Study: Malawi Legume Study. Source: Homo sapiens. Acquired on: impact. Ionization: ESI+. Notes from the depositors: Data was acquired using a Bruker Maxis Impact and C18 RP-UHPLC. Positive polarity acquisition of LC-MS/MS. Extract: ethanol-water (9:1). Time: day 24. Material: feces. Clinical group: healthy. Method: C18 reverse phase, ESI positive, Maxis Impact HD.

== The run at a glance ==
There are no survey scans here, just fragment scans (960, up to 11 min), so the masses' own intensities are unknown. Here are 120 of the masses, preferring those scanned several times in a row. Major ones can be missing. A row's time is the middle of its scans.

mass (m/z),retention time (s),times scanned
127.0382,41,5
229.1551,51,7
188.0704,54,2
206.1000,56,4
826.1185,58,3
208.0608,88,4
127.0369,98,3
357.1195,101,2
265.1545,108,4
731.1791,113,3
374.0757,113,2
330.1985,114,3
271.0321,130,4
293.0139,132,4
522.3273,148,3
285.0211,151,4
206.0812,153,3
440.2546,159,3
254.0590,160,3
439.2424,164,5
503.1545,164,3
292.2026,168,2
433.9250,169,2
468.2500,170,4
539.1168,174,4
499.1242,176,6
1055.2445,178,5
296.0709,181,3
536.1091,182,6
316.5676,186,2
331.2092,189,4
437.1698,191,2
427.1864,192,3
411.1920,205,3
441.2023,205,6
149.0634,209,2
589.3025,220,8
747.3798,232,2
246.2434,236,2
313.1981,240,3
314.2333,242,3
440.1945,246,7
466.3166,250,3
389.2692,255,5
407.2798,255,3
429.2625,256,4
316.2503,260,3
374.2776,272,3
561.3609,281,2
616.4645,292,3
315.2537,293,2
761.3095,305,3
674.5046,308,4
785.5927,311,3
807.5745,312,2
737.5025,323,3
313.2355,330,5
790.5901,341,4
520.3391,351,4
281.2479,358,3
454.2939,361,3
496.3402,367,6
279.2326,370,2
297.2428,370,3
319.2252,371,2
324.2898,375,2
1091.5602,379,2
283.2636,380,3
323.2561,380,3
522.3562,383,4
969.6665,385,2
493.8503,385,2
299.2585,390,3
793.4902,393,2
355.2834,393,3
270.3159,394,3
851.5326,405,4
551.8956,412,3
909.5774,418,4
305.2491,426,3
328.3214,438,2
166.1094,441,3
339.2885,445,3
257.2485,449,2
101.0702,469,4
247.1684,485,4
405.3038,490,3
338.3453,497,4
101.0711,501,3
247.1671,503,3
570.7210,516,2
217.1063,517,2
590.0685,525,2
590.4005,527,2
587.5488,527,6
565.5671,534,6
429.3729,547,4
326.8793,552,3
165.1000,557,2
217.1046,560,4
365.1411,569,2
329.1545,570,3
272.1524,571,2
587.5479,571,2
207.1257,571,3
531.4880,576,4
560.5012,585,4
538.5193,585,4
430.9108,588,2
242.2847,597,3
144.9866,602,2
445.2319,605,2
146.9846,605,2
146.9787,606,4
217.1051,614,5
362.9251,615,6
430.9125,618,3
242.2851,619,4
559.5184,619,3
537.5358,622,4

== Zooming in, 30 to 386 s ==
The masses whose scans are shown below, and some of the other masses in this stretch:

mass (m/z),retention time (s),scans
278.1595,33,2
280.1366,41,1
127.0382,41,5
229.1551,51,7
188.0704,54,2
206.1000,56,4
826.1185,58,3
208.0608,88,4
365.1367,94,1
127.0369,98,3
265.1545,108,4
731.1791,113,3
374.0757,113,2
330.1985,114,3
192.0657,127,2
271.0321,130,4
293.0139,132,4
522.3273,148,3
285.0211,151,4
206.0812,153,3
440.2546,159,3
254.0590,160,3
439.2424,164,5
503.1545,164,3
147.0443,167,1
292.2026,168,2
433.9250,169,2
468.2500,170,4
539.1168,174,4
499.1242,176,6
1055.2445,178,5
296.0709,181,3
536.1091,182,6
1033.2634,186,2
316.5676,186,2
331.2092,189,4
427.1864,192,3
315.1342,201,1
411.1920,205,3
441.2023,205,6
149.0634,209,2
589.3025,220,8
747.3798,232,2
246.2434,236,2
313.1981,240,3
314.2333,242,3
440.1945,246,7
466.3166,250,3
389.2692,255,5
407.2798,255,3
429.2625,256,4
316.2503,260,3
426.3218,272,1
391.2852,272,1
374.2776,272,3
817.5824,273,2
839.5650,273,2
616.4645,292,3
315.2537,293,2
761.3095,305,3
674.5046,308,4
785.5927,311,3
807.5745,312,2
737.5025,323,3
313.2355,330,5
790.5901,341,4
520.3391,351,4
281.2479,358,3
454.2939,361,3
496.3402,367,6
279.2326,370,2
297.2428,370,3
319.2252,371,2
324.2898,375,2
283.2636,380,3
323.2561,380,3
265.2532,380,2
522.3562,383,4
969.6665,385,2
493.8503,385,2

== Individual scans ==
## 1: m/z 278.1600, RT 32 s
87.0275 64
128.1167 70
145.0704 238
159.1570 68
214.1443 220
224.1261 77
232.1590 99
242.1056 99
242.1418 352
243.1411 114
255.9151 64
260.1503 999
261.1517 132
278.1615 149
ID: C12H24NO6+; most likely C12H23NO6 as [M+H]+. No structure assigned. This scan alone may not settle the call.
Annotated peaks: 214.1443 C11H20NO3+ (CH2O2 + H2O lost) | 260.1503 C12H22NO5+ (H2O lost) | 278.1615 precursor

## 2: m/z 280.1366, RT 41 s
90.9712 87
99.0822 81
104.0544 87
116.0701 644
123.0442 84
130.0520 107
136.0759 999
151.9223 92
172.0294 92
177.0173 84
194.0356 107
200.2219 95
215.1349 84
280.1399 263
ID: Candidate ion formulas, none certain: C15H22NO2S+ 0.64. Top candidate: [M+H]+ of C15H21NO2S. If C15H22NO2S+: assigned product ions: 136.0759 C8H10NO+, 123.0442 C7H7O2+, 116.0701 C5H10NO2+.

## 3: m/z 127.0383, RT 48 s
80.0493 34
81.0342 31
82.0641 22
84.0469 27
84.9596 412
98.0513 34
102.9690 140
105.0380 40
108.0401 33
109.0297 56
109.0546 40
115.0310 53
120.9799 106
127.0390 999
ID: Ion formula probably C6H7O3+.

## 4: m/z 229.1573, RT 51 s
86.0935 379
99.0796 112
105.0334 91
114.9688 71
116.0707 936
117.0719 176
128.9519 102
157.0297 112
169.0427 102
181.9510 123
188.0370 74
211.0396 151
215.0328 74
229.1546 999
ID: No annotation.

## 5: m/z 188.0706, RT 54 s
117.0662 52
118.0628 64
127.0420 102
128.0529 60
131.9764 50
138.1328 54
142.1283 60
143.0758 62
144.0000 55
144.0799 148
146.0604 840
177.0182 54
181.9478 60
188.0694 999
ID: The ion is C11H10NO2+.
Annotated peaks: 144.0799 C10H10N+ (CO2 lost) | 146.0604 C9H8NO+ (C2H2O lost) | 188.0694 precursor

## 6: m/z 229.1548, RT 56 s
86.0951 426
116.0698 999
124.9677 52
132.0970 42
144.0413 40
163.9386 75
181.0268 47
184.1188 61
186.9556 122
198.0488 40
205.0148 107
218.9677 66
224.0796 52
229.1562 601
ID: C11H21N2O3+; most likely C11H20N2O3 as [M+H]+. No structure assigned. This scan alone may not settle the call.
Annotated peaks: 116.0698 C5H10NO2+ | 229.1562 precursor
Chance of each structure for C11H20N2O3 [M+H]+: H-Ile-Pro-OH, CCC(C)C(N)C(=O)N1CCCC1C(=O)O (6%) | Leucylproline, CC(C)CC(N)C(=O)N1CCCC1C(=O)O (6%) | something else (88%)

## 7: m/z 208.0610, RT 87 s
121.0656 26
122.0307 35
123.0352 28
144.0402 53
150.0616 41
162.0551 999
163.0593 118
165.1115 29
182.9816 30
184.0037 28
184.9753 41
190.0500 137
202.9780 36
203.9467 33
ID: C10H10NO4+; most likely C10H9NO4 as [M+H]+. No structure assigned. This scan alone may not settle the call.
Annotated peaks: 162.0551 C9H8NO2+ (CH2O2 lost) | 190.0500 C10H8NO3+ (H2O lost)
Chance of each structure for C10H9NO4 [M+H]+: 2-(6-hydroxy-2-oxo-1,3-dihydroindol-3-yl)acetic acid, O=C(O)CC1C(=O)Nc2cc(O)ccc21 (15%) | 2-(5-hydroxy-2-oxo-1,3-dihydroindol-3-yl)acetic acid, O=C(O)CC1C(=O)Nc2ccc(O)cc21 (in silico) (6%) | something else (79%)

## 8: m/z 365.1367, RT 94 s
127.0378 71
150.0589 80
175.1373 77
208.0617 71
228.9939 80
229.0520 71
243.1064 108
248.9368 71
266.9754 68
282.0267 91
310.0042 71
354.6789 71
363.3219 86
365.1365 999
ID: Ion formula probably C20H22NaO5+. This ion alone may not settle the call.

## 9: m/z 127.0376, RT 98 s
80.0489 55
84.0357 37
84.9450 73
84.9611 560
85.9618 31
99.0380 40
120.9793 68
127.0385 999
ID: Reads as inorganic or metal-containing ion. This scan alone may not settle the call.

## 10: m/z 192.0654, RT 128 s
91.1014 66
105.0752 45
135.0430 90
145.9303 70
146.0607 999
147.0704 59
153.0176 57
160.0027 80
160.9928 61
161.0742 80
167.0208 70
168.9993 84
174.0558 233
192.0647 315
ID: C10H10NO3+; most likely C10H9NO3 as [M+H]+. No structure assigned.
Annotated peaks: 135.0430 C8H7O2+ (C2H3NO lost) | 146.0607 C9H8NO+ (CH2O2 lost) | 174.0558 C10H8NO2+ (H2O lost) | 192.0647 precursor

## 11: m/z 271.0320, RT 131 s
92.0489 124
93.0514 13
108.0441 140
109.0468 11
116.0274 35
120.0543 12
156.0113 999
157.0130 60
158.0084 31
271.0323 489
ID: [M+H]+, C9H10N4O2S2, c1cc(N)ccc1S(=O)(=O)Nc1nnc(C)s1, sulfamethizole [level 2]. Compound class: Benzenoids > Benzene and substituted derivatives.
Annotated peaks: 92.0489 C6H6N+ from *c1ccc(N)cc1 | 108.0441 C6H6NO+ | 116.0274 C3H6N3S+ | 156.0113 C6H6NO2S+ from *S(=O)(=O)c1ccc(N)cc1 | 158.0084 C6H8NS2+ | 271.0323 precursor

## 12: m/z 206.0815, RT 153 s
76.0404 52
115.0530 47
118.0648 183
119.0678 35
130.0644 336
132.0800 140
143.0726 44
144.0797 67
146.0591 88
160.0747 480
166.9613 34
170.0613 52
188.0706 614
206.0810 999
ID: [M+H]+, C11H11NO3, O=C(O)C(O)Cc1c[nH]c2ccccc12, Indolelactic acid [level 2]. Class: Organoheterocyclic compounds > Indoles and derivatives.
Annotated peaks: 115.0530 C9H7+ (C2H5NO3 lost) | 118.0648 C8H8N+ from *c1c[nH]c2ccccc12 | 130.0644 C9H8N+ indolylmethyl (quinolinium) | 132.0800 C9H10N+ from *Cc1c[nH]c2ccccc12 | 144.0797 C10H10N+ (CH2O3 lost) | 146.0591 C9H8NO+ (C2H4O2 lost) | 160.0747 C10H10NO+ (CH2O2 lost) | 170.0613 C11H8NO+ (2 H2O lost) | 188.0706 C11H10NO2+ (H2O lost) | 206.0810 precursor

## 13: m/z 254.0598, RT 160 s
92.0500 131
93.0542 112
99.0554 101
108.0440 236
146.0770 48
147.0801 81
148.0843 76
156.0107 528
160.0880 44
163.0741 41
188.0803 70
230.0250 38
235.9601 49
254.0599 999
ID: C10H12N3O3S+; most likely C10H11N3O3S as [M+H]+. No structure assigned. Likely class: Benzene and substituted derivatives.
Annotated peaks: 92.0500 C6H6N+ | 99.0554 C4H7N2O+ | 108.0440 C6H6NO+ | 156.0107 C6H6NO2S+ (C4H6N2O lost) | 160.0880 C9H10N3+ (CH2O3S lost) | 254.0599 precursor

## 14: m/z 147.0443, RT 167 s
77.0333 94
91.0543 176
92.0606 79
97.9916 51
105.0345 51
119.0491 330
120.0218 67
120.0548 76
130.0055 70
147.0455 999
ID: The ion is C9H7O2+.
Annotated peaks: 91.0543 C7H7+ (C2O2 lost) | 105.0345 C7H5O+ (C2H2O lost) | 119.0491 C8H7O+ (CO lost) | 147.0455 precursor

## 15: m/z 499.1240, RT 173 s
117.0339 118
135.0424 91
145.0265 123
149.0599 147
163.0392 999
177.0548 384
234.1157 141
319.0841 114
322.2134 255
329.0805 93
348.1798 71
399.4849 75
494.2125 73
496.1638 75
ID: The ion is C25H23O11+.
Annotated peaks: 117.0339 C8H5O+ | 149.0599 C9H9O2+ | 163.0392 C9H7O3+ | 177.0548 C10H9O3+ | 329.0805 C21H13O4+

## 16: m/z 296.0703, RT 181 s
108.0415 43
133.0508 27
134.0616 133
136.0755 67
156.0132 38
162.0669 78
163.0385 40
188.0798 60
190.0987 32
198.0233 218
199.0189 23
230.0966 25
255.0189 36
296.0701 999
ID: C12H13N3O4S, seen as [M+H]+; assigned to Acetyl-sulfamethoxazole, CC(=O)Nc1ccc(S(=O)(=O)Nc2cc(C)on2)cc1. Likely class: Benzene and substituted derivatives.
Annotated peaks: 133.0508 C5H9O4+ | 136.0755 C8H10NO+ from *c1ccc(NC(C)=O)cc1 | 162.0669 C8H8N3O+ | 163.0385 C9H7O3+ | 190.0987 C10H12N3O+ | 198.0233 C8H8NO3S+ from *S(=O)(=O)c1ccc(NC(C)=O)cc1 | 199.0189 C7H7N2O3S+ (C5H7NO lost) | 296.0701 precursor
Chance of each structure for C12H13N3O4S [M+H]+: Acetyl-sulfamethoxazole, CC(=O)Nc1ccc(S(=O)(=O)Nc2cc(C)on2)cc1 (100%) | something else (0%)

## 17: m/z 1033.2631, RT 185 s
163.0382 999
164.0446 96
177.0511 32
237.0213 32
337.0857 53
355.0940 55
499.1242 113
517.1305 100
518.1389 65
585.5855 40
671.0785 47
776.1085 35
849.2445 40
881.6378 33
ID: The ion is C50H49O24+.
Annotated peaks: 163.0382 C9H7O3+ | 337.0857 C23H13O3+ | 355.0940 C23H15O4+ | 499.1242 C25H23O11+ | 671.0785 C26H23O21+

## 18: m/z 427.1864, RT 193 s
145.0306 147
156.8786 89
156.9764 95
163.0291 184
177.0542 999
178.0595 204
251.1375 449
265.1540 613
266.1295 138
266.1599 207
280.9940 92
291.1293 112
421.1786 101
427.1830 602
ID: C23H27N2O6+; most likely C23H26N2O6 as [M+H]+. No structure assigned.
Annotated peaks: 177.0542 C10H9O3+ | 251.1375 C13H19N2O3+ | 265.1540 C14H21N2O3+ | 427.1830 precursor
Chance of each structure for C23H26N2O6 [M+H]+: COc1cc(C=CC(=O)NCCCNC(=O)C=Cc2ccc(O)c(OC)c2)ccc1O (13%) | COc1ccc(C=CC(=O)NCCCNC(=O)C=Cc2ccc(OC)c(O)c2)cc1O (7%) | COc1cc(C=CC(=O)NCCCCNC(=O)C=Cc2ccc(O)c(O)c2)ccc1O (in silico) (5%) | COc1ccc(C=CC(=O)NCCCCNC(=O)C=Cc2ccc(O)c(O)c2)cc1O (in silico) (3%) | something else (72%)

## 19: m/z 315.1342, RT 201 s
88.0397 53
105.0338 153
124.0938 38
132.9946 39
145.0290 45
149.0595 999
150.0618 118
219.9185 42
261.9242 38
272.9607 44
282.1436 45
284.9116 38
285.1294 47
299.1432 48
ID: C17H19N2O4+; most likely C17H18N2O4 as [M+H]+. No structure assigned.
Annotated peaks: 88.0397 C3H6NO2+ | 105.0338 C7H5O+ | 145.0290 C9H5O2+ | 149.0595 C9H9O2+

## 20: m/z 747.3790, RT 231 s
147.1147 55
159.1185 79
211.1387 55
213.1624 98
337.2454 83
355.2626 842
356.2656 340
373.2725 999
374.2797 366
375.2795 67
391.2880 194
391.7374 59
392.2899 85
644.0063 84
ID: C36H59O16+; most likely C36H58O16 as [M+H]+. No structure assigned. Likely class: Steroids and steroid derivatives.
Annotated peaks: 213.1624 C16H21+ | 355.2626 C24H35O2+ | 373.2725 C24H37O3+
Chance of each structure for C36H58O16 [M+H]+: CC(CCC(=O)O)C1CCC2C3C(O)CC4CC(OC5OC(C(=O)O)C(OC6OC(CO)C(O)C(O)C6O)C(O)C5O)CCC4(C)C3CC(O)C12C (in silico) (9%) | CC(CCC(=O)O)C1CCC2C3C(O)CC4CC(OC5OC(C(=O)O)C(O)C(OC6OC(CO)C(O)C(O)C6O)C5O)CCC4(C)C3CC(O)C12C (in silico) (7%) | something else (84%)

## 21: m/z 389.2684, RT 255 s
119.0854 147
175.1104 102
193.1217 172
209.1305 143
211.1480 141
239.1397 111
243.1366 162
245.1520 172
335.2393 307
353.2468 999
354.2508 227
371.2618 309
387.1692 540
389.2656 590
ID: The ion is C24H37O4+. Likely class: Steroids and steroid derivatives.
Annotated peaks: 119.0854 C9H11+ | 193.1217 C12H17O2+ | 211.1480 C16H19+ | 243.1366 C16H19O2+ | 245.1520 C16H21O2+ | 335.2393 C24H31O+ (3 H2O lost) | 353.2468 C24H33O2+ (2 H2O lost) | 389.2656 precursor
Chance of each structure: 3,12-Diketocholanic acid, CC(CCC(=O)O)C1CCC2C3CCC4CC(=O)CCC4(C)C3CC(=O)C12C as [M+H]+ (25%) | 7-Ketodeoxycholic acid, CC(CCC(=O)O)C1CCC2C3C(=O)CC4CC(O)CCC4(C)C3CC(O)C12C as [M+H-H2O]+ (4%) | something else (71%)

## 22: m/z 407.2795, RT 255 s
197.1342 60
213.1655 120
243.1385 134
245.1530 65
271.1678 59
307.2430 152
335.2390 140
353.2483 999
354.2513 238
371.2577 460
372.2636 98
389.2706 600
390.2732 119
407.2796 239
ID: C24H38O5, [M+H]+: 3-alpha-7-beta-12-keto or an isomer (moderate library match). CC(CCC(=O)O)C1CCC2C3C(O)CC4CC(O)CCC4(C)C3CC(=O)C12C The spectrum does not separate it from 7-Ketodeoxycholic acid (CC(CCC(=O)O)C1CCC2C3C(=O)CC4CC(O)CCC4(C)C3CC(O)C12C). Class: Lipids and lipid-like molecules > Steroids and steroid derivatives.
Annotated peaks: 197.1342 C15H17+ | 213.1655 C16H21+ | 245.1530 C16H21O2+ | 307.2430 C23H31+ | 335.2390 C24H31O+ | 353.2483 C24H33O2+ (3 H2O lost) | 371.2577 C24H35O3+ (2 H2O lost) | 389.2706 C24H37O4+ (H2O lost) | 407.2796 precursor

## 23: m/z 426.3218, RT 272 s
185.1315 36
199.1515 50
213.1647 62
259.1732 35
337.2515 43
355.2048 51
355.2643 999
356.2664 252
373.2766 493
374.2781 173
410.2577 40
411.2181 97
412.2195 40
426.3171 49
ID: [M+NH4]+ of C24H40O5; a weak lead is cholic acid, CC(CCC(=O)O)C1CCC2C3C(O)CC4CC(O)CCC4(C)C3CC(O)C12C or something close to it. Likely class: Steroids and steroid derivatives. This scan alone may not settle the call.
Annotated peaks: 213.1647 C16H21+ | 337.2515 C24H33O+ | 355.2643 C24H35O2+ | 373.2766 C24H37O3+ (2 H2O + NH3 lost) | 426.3171 precursor
Chance of each structure for C24H40O5 [M+NH4]+: cholic acid, CC(CCC(=O)O)C1CCC2C3C(O)CC4CC(O)CCC4(C)C3CC(O)C12C (24%) | 1,3,12-Trihydroxycholan-24-oic acid, CC(CCC(=O)O)C1CCC2C3CCC4CC(O)CC(O)C4(C)C3CC(O)C12C (8%) | 1beta,3alpha,7alpha-Trihydroxy-5beta-cholan-24-oic Acid, CC(CCC(=O)O)C1CCC2C3C(O)CC4CC(O)CC(O)C4(C)C3CCC12C (7%) | avicholic acid, CC(CCC(=O)O)C1C(O)CC2C3C(O)CC4CC(O)CCC4(C)C3CCC21C (7%) | something else (54%)

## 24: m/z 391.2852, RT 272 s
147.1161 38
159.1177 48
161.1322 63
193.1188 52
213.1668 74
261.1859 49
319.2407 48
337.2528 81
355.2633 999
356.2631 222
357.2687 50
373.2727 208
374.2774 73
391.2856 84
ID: Appears at about the same time as scan 23, and the two masses fit one molecule, C24H40O5, as [M+NH4]+ there and [M+H-H2O]+ here. The ion is then C24H39O4+.
Annotated peaks: 159.1177 C12H15+ | 161.1322 C12H17+ | 261.1859 C17H25O2+ | 319.2407 C24H31+ | 337.2528 C24H33O+ (3 H2O lost) | 355.2633 C24H35O2+ (2 H2O lost) | 373.2727 C24H37O3+ (H2O lost) | 391.2856 precursor

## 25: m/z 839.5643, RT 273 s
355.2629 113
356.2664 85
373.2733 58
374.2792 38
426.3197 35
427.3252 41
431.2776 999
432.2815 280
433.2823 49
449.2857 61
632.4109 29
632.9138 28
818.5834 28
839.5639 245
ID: Comes out with scan 23, and the two masses fit one molecule, C24H40O5, as [M+NH4]+ there and [2M+Na]+ here. That would make the ion C48H80NaO10+.

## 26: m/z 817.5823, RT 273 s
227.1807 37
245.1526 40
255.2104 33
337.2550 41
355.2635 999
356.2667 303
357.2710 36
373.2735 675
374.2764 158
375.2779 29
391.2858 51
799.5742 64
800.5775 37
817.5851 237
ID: Comes out with scan 23, and the two masses fit one molecule, C24H40O5, as [M+NH4]+ there and [2M+H]+ here. So this ion is probably C48H81O10+.
Annotated peaks: 337.2550 C24H33O+ | 355.2635 C24H35O2+ | 373.2735 C24H37O3+ | 391.2858 C24H39O4+ | 799.5742 C48H79O9+ (H2O lost) | 817.5851 precursor

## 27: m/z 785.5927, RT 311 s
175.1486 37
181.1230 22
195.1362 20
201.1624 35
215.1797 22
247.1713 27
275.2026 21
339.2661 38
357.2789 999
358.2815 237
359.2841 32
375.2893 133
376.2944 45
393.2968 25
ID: The ion is C48H81O8+. Likely class: Steroids and steroid derivatives.
Annotated peaks: 357.2789 C24H37O2+ | 375.2893 C24H39O3+

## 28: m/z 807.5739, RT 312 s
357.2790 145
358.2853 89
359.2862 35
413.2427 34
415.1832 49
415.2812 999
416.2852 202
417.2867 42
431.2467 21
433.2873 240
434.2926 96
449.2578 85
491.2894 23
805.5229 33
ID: The ion is C48H80NaO8+. Likely class: Steroids and steroid derivatives.

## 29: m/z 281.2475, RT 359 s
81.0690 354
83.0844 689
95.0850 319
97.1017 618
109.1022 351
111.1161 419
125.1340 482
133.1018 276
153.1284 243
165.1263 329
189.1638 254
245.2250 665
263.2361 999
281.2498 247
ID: C18H33O2+; most likely C18H32O2 as [M+H]+. No structure assigned. Likely class: Fatty Acyls.
Annotated peaks: 81.0690 C6H9+ | 83.0844 C6H11+ | 95.0850 C7H11+ | 97.1017 C7H13+ | 109.1022 C8H13+ | 111.1161 C8H15+ | 133.1018 C10H13+ | 153.1284 C10H17O+ | 165.1263 C11H17O+ | 245.2250 C18H29+ (2 H2O lost) | 263.2361 C18H31O+ (H2O lost) | 281.2498 precursor

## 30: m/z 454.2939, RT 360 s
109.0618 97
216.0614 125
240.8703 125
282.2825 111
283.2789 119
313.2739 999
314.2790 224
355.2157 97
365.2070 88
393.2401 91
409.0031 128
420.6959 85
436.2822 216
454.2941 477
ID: Level 3: LPE 16:0 | C21H44NO7P | [M+H]+.
Annotated peaks: 313.2739 C19H37O3+ | 365.2070 C17H34O6P+ (C4H11NO lost) | 393.2401 C19H38O6P+ (C2H7NO lost) | 436.2822 C21H43NO6P+ (H2O lost) | 454.2941 precursor

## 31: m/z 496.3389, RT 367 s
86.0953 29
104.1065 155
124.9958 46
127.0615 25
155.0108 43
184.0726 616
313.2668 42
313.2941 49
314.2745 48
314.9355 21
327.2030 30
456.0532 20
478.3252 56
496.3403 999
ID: Fragments are those of a lysophosphatidylcholine. Mass fits LPC 16:0, C24H50NO7P, as [M+H]+.
Annotated peaks: 86.0953 C5H12N+ | 104.1065 C5H14NO+ | 155.0108 C3H8O5P+ | 184.0726 C5H15NO4P+ | 496.3403 precursor

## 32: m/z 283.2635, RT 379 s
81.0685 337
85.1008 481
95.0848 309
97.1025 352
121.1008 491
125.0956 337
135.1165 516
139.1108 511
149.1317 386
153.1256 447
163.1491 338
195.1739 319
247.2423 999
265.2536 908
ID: The ion is C18H35O2+.
Annotated peaks: 85.1008 C6H13+ | 95.0848 C7H11+ | 97.1025 C7H13+ | 121.1008 C9H13+ | 125.0956 C8H13O+ | 135.1165 C10H15+ | 139.1108 C9H15O+ | 149.1317 C11H17+ | 195.1739 C13H23O+ (C5H12O lost) | 247.2423 C18H31+ (2 H2O lost) | 265.2536 C18H33O+ (H2O lost)

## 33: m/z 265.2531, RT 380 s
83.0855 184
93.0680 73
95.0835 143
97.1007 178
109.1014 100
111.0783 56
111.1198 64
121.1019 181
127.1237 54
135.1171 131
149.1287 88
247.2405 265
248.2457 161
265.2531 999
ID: The ion is C18H33O+. Likely class: Fatty Acyls.
Annotated peaks: 83.0855 C6H11+ | 97.1007 C7H13+ | 109.1014 C8H13+ | 121.1019 C9H13+ | 135.1171 C10H15+ | 247.2405 C18H31+ (H2O lost) | 265.2531 precursor

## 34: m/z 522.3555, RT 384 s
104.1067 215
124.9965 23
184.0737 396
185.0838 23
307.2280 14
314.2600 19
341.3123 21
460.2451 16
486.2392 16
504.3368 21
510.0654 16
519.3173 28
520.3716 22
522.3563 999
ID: Level 3: LPC 18:1 | C26H52NO7P | [M+H]+.
Annotated peaks: 104.1067 C5H14NO+ | 184.0737 C5H15NO4P+ | 522.3563 precursor

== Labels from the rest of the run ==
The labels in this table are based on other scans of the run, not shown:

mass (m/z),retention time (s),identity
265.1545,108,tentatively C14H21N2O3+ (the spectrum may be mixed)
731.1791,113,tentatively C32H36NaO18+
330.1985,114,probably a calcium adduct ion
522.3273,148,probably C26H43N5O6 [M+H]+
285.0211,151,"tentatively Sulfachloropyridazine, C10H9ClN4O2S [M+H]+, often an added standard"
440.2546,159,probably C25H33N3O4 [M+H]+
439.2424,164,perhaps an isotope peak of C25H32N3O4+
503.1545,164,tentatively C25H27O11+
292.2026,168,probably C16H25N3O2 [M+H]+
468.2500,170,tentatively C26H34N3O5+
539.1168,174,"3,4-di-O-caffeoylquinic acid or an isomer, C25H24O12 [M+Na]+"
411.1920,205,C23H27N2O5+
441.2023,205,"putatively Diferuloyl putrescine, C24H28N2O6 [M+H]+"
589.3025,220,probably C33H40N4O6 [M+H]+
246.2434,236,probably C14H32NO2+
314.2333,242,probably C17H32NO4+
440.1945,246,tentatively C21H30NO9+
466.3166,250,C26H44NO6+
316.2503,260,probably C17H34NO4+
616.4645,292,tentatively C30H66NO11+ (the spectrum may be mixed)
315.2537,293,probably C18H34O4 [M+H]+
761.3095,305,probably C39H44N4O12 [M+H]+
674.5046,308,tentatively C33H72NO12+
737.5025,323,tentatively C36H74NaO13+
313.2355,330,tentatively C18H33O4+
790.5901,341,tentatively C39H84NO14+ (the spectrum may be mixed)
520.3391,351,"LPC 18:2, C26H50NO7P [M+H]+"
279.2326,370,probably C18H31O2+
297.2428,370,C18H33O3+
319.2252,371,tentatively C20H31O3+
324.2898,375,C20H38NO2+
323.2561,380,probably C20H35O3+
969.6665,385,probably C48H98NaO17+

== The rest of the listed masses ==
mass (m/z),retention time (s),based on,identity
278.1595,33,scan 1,probably C12H23NO6 [M+H]+
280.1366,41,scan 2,unknown
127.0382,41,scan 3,tentatively C6H7O3+
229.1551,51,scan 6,probably C11H20N2O3 [M+H]+
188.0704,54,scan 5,C11H10NO2+
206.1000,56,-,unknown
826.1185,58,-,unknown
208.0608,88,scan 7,probably C10H9NO4 [M+H]+
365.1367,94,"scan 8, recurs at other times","tentatively C20H22NaO5+ (perhaps background, or a peak's tail)"
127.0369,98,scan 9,probably an inorganic or metal-containing ion
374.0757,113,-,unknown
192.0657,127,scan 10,probably C10H9NO3 [M+H]+
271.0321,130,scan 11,"putatively sulfamethizole, C9H10N4O2S2 [M+H]+, often an added standard"
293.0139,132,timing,"probably [M+Na]+ of the molecule that gives 271.0321 (putatively sulfamethizole), often an added standard"
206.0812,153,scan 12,"putatively Indolelactic acid, C11H11NO3 [M+H]+"
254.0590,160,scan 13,probably C10H11N3O3S [M+H]+
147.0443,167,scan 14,C9H7O2+
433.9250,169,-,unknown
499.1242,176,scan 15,C25H23O11+
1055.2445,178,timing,"probably [2M+Na]+ of the molecule that gives 539.1168 (3,4-di-O-caffeoylquinic acid or an isomer)"
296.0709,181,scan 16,"Acetyl-sulfamethoxazole, C12H13N3O4S [M+H]+"
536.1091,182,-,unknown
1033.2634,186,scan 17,C50H49O24+
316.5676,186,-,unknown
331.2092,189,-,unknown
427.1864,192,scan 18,probably C23H26N2O6 [M+H]+
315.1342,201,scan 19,probably C17H18N2O4 [M+H]+
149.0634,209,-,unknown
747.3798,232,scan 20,probably C36H58O16 [M+H]+
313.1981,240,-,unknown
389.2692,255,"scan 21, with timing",probably [M+H-H2O]+ of the molecule that gives 407.2798 (tentatively 3-alpha-7-beta-12-keto or an isomer)
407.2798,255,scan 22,"tentatively 3-alpha-7-beta-12-keto or an isomer, C24H38O5 [M+H]+"
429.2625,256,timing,probably [M+Na]+ of the molecule that gives 407.2798 (tentatively 3-alpha-7-beta-12-keto or an isomer)
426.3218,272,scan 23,"tentatively cholic acid or an isomer, C24H40O5 [M+NH4]+"
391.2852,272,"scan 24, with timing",probably [M+H-H2O]+ of the molecule that gives 426.3218 (tentatively cholic acid or an isomer)
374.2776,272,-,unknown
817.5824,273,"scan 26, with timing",probably [2M+H]+ of the molecule that gives 426.3218 (tentatively cholic acid or an isomer)
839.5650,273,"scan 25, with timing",probably [2M+Na]+ of the molecule that gives 426.3218 (tentatively cholic acid or an isomer)
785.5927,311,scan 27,C48H81O8+
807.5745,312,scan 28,C48H80NaO8+
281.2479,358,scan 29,probably C18H32O2 [M+H]+
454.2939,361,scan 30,"LPE 16:0, C21H44NO7P [M+H]+"
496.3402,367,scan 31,"LPC 16:0, C24H50NO7P [M+H]+"
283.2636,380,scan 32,C18H35O2+
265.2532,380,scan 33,C18H33O+
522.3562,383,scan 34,"LPC 18:1, C26H52NO7P [M+H]+"
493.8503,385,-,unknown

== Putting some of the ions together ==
- At 130 s, 2 masses probably come from one molecule, putatively sulfamethizole (C9H10N4O2S2), often an added standard: 271.0321 [M+H]+ and 293.0139 [M+Na]+.
- At 174 s, 2 masses probably come from one molecule, 3,4-di-O-caffeoylquinic acid or an isomer (C25H24O12): 539.1168 [M+Na]+ and 1055.2445 [2M+Na]+.
- At 255 s, 3 masses probably come from one molecule, tentatively 3-alpha-7-beta-12-keto or an isomer (C24H38O5): 407.2798 [M+H]+, 429.2625 [M+Na]+ and 389.2692 [M+H-H2O]+.
- At 272 s, 4 masses probably come from one molecule, tentatively cholic acid or an isomer (C24H40O5): 426.3218 [M+NH4]+, 391.2852 [M+H-H2O]+, 817.5824 [2M+H]+ and 839.5650 [2M+Na]+.